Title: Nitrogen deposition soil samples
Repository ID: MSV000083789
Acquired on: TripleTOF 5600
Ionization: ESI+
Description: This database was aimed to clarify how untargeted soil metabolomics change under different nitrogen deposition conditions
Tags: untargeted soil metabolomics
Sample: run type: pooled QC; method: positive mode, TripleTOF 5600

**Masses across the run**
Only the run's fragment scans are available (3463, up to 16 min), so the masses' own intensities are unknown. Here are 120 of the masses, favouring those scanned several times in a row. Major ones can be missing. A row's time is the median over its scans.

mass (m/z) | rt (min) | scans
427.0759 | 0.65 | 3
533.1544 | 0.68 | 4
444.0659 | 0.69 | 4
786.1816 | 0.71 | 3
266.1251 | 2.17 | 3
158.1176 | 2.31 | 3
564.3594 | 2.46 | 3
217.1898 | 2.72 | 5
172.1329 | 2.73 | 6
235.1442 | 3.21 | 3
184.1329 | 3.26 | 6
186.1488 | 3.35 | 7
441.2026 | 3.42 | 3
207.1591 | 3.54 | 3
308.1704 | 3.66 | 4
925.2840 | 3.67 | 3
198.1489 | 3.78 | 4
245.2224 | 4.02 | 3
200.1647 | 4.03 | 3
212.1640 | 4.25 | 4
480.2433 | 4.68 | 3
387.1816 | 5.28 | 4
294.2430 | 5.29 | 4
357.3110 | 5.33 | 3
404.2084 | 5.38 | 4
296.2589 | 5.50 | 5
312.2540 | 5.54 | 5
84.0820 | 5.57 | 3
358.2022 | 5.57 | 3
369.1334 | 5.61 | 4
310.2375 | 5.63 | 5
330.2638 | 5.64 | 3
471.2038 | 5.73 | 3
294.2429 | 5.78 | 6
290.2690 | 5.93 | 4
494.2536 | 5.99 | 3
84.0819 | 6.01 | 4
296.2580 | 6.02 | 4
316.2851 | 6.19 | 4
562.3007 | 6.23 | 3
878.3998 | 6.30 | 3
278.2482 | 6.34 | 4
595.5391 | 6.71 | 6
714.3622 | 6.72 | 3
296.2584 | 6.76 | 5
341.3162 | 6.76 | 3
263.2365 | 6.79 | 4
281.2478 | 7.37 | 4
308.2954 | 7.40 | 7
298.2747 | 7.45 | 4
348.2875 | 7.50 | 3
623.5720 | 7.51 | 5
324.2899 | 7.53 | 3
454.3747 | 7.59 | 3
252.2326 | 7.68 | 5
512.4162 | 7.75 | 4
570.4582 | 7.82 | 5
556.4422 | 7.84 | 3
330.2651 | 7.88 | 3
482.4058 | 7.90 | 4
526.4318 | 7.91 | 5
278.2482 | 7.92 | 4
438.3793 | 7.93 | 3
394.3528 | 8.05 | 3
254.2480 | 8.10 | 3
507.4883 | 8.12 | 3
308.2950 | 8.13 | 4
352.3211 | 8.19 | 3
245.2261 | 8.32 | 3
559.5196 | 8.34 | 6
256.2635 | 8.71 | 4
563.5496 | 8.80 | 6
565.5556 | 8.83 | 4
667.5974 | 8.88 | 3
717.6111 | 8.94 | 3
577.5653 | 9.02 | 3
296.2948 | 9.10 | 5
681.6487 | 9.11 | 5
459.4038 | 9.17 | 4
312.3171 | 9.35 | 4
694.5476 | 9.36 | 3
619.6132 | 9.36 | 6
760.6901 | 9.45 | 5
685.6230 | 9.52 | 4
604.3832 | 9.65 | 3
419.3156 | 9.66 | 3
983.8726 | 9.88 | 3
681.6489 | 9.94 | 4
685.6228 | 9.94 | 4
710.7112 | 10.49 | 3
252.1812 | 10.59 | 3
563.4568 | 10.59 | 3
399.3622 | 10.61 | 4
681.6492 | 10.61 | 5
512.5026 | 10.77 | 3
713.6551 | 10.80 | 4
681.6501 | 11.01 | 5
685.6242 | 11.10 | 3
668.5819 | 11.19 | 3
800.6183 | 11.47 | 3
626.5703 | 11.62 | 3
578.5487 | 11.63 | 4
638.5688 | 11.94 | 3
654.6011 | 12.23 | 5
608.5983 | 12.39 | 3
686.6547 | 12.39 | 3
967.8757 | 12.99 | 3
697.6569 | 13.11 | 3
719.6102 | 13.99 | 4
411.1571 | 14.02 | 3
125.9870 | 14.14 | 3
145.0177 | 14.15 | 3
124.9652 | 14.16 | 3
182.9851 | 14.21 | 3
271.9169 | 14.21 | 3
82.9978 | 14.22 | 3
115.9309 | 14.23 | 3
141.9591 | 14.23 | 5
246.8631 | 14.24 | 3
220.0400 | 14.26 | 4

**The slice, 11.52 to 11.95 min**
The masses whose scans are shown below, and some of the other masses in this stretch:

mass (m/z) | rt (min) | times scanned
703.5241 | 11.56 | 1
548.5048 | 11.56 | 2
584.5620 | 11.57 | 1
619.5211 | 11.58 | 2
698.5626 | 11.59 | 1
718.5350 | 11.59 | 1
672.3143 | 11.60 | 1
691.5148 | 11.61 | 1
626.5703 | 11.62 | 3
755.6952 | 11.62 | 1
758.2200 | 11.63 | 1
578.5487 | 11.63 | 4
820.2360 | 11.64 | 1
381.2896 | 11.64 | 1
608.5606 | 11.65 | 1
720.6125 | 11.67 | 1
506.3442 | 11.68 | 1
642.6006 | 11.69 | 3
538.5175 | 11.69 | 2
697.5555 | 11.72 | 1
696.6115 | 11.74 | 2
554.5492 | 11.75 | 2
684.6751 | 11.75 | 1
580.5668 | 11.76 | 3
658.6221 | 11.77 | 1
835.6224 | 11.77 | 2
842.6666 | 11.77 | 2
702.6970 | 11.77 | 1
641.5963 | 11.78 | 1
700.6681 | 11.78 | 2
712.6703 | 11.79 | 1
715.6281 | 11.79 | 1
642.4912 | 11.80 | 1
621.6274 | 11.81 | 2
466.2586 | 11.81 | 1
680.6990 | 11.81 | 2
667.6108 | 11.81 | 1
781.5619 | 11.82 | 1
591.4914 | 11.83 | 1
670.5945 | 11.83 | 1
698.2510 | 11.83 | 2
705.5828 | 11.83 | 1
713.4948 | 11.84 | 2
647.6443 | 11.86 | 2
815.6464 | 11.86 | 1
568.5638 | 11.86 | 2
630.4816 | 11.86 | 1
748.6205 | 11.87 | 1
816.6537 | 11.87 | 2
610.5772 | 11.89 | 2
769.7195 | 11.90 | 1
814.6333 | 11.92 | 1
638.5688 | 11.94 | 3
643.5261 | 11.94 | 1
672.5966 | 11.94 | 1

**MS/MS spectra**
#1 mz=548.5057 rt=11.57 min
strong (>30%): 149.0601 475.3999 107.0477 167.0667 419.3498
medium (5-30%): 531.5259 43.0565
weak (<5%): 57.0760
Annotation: The ion is C35H66NO3+. A better scan would help confirm this.

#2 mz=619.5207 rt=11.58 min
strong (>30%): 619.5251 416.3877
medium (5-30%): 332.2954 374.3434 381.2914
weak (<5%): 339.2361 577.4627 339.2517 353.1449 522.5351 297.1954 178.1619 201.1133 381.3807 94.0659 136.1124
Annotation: C41H67N2O2+; most likely C41H66N2O2 as [M+H]+. No structure assigned. Confidence 0.91. Class: Benzene and substituted derivatives.
Fragment ions:
  m/z 619.5251 precursor
  m/z 416.3877 C28H50NO+
  m/z 381.2914 C25H37N2O+
  m/z 374.3434 C25H44NO+
  m/z 332.2954 C22H38NO+
Structure candidates for C41H66N2O2 [M+H]+, most likely first:
  CCCCCCCCCCCCCCCC(=O)N(C(=O)Nc1c(C(C)C)cccc1C(C)C)c1c(C(C)C)cccc1C(C)C (in silico), p=16%
  other, p=84%

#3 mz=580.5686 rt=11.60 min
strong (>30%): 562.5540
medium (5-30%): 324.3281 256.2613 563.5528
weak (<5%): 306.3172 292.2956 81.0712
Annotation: A weak lead: Cer 37:1;O2, C37H73NO3, [M+H]+. Confidence 0.53.
Fragment ions:
  m/z 562.5540 C37H72NO2+
  m/z 324.3281 C21H42NO+
  m/z 306.3172 C21H40N+

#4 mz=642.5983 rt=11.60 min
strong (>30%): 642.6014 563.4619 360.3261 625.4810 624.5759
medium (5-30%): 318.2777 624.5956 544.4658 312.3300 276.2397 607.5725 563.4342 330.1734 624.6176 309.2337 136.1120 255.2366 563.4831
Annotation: Best ion formula, uncertain: C39H80NO5+. A better scan would help confirm this.

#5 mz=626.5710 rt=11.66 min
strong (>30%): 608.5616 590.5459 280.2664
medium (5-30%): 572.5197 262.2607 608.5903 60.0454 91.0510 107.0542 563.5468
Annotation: The ion is C38H76NO5+. A better scan would help confirm this.

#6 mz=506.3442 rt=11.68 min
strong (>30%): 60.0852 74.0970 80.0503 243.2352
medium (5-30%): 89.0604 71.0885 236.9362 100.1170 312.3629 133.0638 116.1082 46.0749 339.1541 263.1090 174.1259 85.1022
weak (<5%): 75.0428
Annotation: Fragments with one fitting formula: 116.1082 C6H14NO+, 89.0604 C4H9O2+, 85.1022 C6H13+, 80.0503 C5H6N+, 74.0970 C4H12N+. Formula: undetermined. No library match.

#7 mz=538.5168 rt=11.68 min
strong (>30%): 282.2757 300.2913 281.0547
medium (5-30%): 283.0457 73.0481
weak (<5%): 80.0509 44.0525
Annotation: The ion is C34H68NO3+. A better scan would help confirm this. Much of the strong signal is not assigned to this ion.

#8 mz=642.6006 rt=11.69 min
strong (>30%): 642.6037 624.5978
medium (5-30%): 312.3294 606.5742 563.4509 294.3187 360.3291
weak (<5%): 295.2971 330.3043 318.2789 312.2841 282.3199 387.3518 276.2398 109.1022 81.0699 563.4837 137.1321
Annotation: The ion is C39H80NO5+. A better scan would help confirm this.

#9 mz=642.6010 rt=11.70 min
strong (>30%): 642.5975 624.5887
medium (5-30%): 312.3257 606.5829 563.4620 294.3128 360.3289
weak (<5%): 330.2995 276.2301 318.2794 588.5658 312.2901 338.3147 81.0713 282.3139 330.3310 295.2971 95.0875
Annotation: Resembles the [M+H]+ spectrum of Cer 38:0;O2 (m/z 596.5976); the precursor differs by +CH2O2. (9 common, 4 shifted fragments) That gives C39H79NO5 ([M+H]+). Treat the relationship as a lead only.
Fragment ions:
  m/z 642.5975 precursor
  m/z 624.5887 C39H78NO4+
  m/z 606.5829 C39H76NO3+
  m/z 330.2995 C19H40NO3+
  m/z 312.3257 C20H42NO+
  m/z 312.2901 C19H38NO2+
  m/z 282.3139 C19H40N+

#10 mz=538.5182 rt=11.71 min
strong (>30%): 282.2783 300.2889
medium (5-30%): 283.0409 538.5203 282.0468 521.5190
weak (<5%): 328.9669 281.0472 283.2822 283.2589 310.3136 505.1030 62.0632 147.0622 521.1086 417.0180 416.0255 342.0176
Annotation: C34H68NO3+; most likely C34H67NO3 as [M+H]+. No structure assigned. Confidence 0.95. Class: Fatty Acyls.
Fragment ions:
  m/z 538.5203 precursor
  m/z 300.2889 C18H38NO2+
  m/z 282.2783 C18H36NO+
Structure candidates for C34H67NO3 [M+H]+, most likely first:
  2-(hexadecanoylamino)ethyl hexadecanoate, CCCCCCCCCCCCCCCC(=O)NCCOC(=O)CCCCCCCCCCCCCCC, p=50%
  CCCCCCCCCCCCCCCC(=O)NCCCCCCCCCCCCCCCCCC(=O)O (in silico), p=3%
  other, p=47%

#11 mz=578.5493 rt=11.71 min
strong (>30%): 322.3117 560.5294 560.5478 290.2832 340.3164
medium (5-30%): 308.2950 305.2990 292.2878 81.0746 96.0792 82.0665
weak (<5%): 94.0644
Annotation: The ion is C37H72NO3+. A better scan would help confirm this.

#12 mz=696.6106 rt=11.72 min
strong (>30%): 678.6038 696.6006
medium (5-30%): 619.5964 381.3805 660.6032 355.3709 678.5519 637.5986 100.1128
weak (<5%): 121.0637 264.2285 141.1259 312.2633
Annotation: Reads as inorganic or metal-containing ion. Confidence 0.80.

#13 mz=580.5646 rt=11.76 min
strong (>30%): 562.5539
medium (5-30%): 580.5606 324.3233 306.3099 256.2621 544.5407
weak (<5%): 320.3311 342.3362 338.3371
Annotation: A weak lead: Cer 37:1;O2, C37H73NO3, [M+H]+. Confidence 0.54.
Fragment ions:
  m/z 580.5606 precursor
  m/z 562.5539 C37H72NO2+
  m/z 320.3311 C22H42N+
  m/z 256.2621 C16H34NO+

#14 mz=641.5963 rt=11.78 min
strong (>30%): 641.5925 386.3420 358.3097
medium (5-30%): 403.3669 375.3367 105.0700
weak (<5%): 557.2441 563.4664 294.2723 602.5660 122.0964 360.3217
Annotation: C42H77N2O2+; most likely C42H76N2O2 as [M+H]+. No structure assigned. Confidence 0.88.
Fragment ions:
  m/z 641.5925 precursor
  m/z 403.3669 C26H47N2O+
  m/z 386.3420 C26H44NO+
  m/z 375.3367 C24H43N2O+
  m/z 358.3097 C24H40NO+
  m/z 105.0700 C8H9+
Structure candidates for C42H76N2O2 [M+H]+, most likely first:
  CCCCCCCCCCCCCCCCCC(=O)NCc1cccc(CNC(=O)CCCCCCCCCCCCCCC)c1 (in silico), p=21%
  other, p=79%

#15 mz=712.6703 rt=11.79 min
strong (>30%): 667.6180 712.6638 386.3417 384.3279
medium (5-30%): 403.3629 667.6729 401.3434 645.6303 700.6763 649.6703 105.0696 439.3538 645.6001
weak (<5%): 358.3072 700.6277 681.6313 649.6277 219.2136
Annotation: Formula candidates: C46H86N3O2+ 0.46. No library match.

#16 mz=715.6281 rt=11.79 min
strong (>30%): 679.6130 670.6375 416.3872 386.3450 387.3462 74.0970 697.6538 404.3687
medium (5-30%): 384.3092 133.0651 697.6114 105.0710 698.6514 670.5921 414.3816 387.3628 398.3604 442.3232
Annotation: Fragments with one fitting formula: 105.0710 C8H9+, 74.0970 C4H12N+. Formula: undetermined. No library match.

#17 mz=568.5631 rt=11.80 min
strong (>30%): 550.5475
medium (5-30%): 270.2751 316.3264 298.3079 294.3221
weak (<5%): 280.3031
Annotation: The ion is C36H74NO3+. A better scan would help confirm this.

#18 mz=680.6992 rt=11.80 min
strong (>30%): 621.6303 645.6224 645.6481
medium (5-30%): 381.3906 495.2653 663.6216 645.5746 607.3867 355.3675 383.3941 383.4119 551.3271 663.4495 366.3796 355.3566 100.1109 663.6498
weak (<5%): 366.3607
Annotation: Mass differences fit C3H9N to 621.6303. Fragments with one fitting formula: 100.1109 C6H14N+. Formula: undetermined. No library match.

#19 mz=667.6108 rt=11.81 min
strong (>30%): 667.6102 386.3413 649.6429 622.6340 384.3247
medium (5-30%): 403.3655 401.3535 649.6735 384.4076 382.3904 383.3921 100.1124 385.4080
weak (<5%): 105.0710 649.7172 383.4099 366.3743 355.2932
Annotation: Fragments with one fitting formula: 105.0710 C8H9+, 100.1124 C6H14N+. Formula: undetermined. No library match.

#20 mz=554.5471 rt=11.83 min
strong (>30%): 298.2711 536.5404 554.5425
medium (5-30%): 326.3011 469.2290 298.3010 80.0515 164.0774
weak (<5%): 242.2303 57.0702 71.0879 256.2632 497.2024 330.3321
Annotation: Best ion formula, uncertain: C35H72NO3+. A better scan would help confirm this.

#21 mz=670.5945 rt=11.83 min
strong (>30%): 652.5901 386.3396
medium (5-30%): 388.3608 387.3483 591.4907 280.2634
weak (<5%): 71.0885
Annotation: Best ion formula, uncertain: C40H80NO6+. A better scan would help confirm this. Confidence 0.79.
Fragment ions:
  m/z 652.5901 C40H78NO5+
  m/z 387.3483 C23H47O4+
  m/z 280.2634 C18H34NO+

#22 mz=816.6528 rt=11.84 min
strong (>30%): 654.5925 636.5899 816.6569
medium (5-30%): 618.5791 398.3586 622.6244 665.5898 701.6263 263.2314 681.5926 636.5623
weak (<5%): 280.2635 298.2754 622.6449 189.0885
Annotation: A weak lead: HexCer 40:1;O4, C46H89NO10, [M+H]+. Confidence 0.62.
Fragment ions:
  m/z 816.6569 precursor
  m/z 701.6263 C42H85O7+
  m/z 665.5898 C45H77O3+
  m/z 636.5899 C40H78NO4+
  m/z 636.5623 C39H74NO5+
  m/z 622.6244 C44H80N+
  m/z 618.5791 C40H76NO3+
  m/z 280.2635 C18H34NO+

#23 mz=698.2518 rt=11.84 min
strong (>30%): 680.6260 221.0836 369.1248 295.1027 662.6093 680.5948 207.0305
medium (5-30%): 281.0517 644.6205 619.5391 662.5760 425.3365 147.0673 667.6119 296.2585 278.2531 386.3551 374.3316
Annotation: Formula: undetermined. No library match.

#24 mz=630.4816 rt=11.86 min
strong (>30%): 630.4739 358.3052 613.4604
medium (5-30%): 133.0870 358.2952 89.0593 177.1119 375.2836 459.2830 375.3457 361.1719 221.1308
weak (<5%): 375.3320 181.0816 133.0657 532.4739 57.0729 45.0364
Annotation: Fragments with one fitting formula: 89.0593 C4H9O2+. Formula: undetermined. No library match.

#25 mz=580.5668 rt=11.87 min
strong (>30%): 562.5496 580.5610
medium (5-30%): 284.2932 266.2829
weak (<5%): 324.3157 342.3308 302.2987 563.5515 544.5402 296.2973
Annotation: Best ion formula, uncertain: C37H74NO3+. This ion alone may not settle the call.

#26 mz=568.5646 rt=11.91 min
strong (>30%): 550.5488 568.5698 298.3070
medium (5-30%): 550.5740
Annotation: Best ion formula, uncertain: C36H74NO3+.

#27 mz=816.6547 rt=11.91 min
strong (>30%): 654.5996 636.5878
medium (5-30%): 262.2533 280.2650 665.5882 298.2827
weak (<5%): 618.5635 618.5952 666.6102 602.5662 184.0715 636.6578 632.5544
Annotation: A weak lead: HexCer 40:1;O4, C46H89NO10, [M+H]+. Confidence 0.63.
Fragment ions:
  m/z 665.5882 C45H77O3+
  m/z 654.5996 C40H80NO5+
  m/z 636.5878 C40H78NO4+
  m/z 280.2650 C18H34NO+
  m/z 262.2533 C18H32N+

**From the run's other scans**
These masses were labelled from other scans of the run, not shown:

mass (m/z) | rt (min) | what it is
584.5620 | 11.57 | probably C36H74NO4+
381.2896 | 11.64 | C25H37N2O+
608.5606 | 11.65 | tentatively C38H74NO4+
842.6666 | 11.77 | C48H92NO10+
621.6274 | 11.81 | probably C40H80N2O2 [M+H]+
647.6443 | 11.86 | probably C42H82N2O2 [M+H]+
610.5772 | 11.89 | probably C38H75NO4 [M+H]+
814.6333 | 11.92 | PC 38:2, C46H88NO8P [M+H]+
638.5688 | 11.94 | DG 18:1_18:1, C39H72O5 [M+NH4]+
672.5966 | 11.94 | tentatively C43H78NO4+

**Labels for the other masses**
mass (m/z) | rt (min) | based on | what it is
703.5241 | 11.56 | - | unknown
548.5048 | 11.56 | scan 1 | probably C35H66NO3+
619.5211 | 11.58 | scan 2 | probably C41H66N2O2 [M+H]+
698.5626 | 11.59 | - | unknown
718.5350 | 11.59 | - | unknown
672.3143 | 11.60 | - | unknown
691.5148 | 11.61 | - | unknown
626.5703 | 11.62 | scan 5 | probably C38H76NO5+
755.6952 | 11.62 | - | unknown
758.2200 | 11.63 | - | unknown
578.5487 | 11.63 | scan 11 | probably C37H72NO3+
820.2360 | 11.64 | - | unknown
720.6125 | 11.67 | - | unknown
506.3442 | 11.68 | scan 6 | unknown
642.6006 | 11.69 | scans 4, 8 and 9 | probably C39H79NO5 [M+H]+
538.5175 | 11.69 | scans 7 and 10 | probably C34H67NO3 [M+H]+
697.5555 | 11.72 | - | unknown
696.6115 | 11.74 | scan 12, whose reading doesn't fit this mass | unknown
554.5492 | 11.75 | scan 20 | tentatively C35H72NO3+
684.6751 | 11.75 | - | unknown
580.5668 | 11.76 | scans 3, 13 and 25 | tentatively Cer 37:1;O2, C37H73NO3 [M+H]+
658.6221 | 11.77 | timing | probably [M+NH4]+ of the molecule that gives 641.5963 (C42H76N2O2)
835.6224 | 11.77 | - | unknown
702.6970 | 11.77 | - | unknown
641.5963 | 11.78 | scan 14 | probably C42H76N2O2 [M+H]+
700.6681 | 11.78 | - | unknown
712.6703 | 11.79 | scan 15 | unknown
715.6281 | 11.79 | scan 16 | unknown
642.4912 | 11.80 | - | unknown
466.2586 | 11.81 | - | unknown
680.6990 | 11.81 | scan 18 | unknown
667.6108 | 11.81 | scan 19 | unknown
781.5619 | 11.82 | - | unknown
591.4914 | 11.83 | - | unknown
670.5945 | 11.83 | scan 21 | tentatively C40H80NO6+
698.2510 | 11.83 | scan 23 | unknown
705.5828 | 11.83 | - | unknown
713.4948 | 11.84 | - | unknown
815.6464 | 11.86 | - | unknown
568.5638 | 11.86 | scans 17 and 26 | probably C36H74NO3+
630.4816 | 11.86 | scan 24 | unknown
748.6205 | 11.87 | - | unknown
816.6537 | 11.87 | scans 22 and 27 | tentatively HexCer 40:1;O4, C46H89NO10 [M+H]+
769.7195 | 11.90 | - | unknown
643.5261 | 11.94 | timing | probably [M+Na]+ of the molecule that gives 638.5688 (DG 18:1_18:1)

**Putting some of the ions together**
- At 11.78 min, 2 masses probably come from one molecule, C42H76N2O2: 641.5963 [M+H]+ and 658.6221 [M+NH4]+.
- At 11.94 min, 2 masses probably come from one molecule, DG 18:1_18:1 (C39H72O5): 638.5688 [M+NH4]+ and 643.5261 [M+Na]+.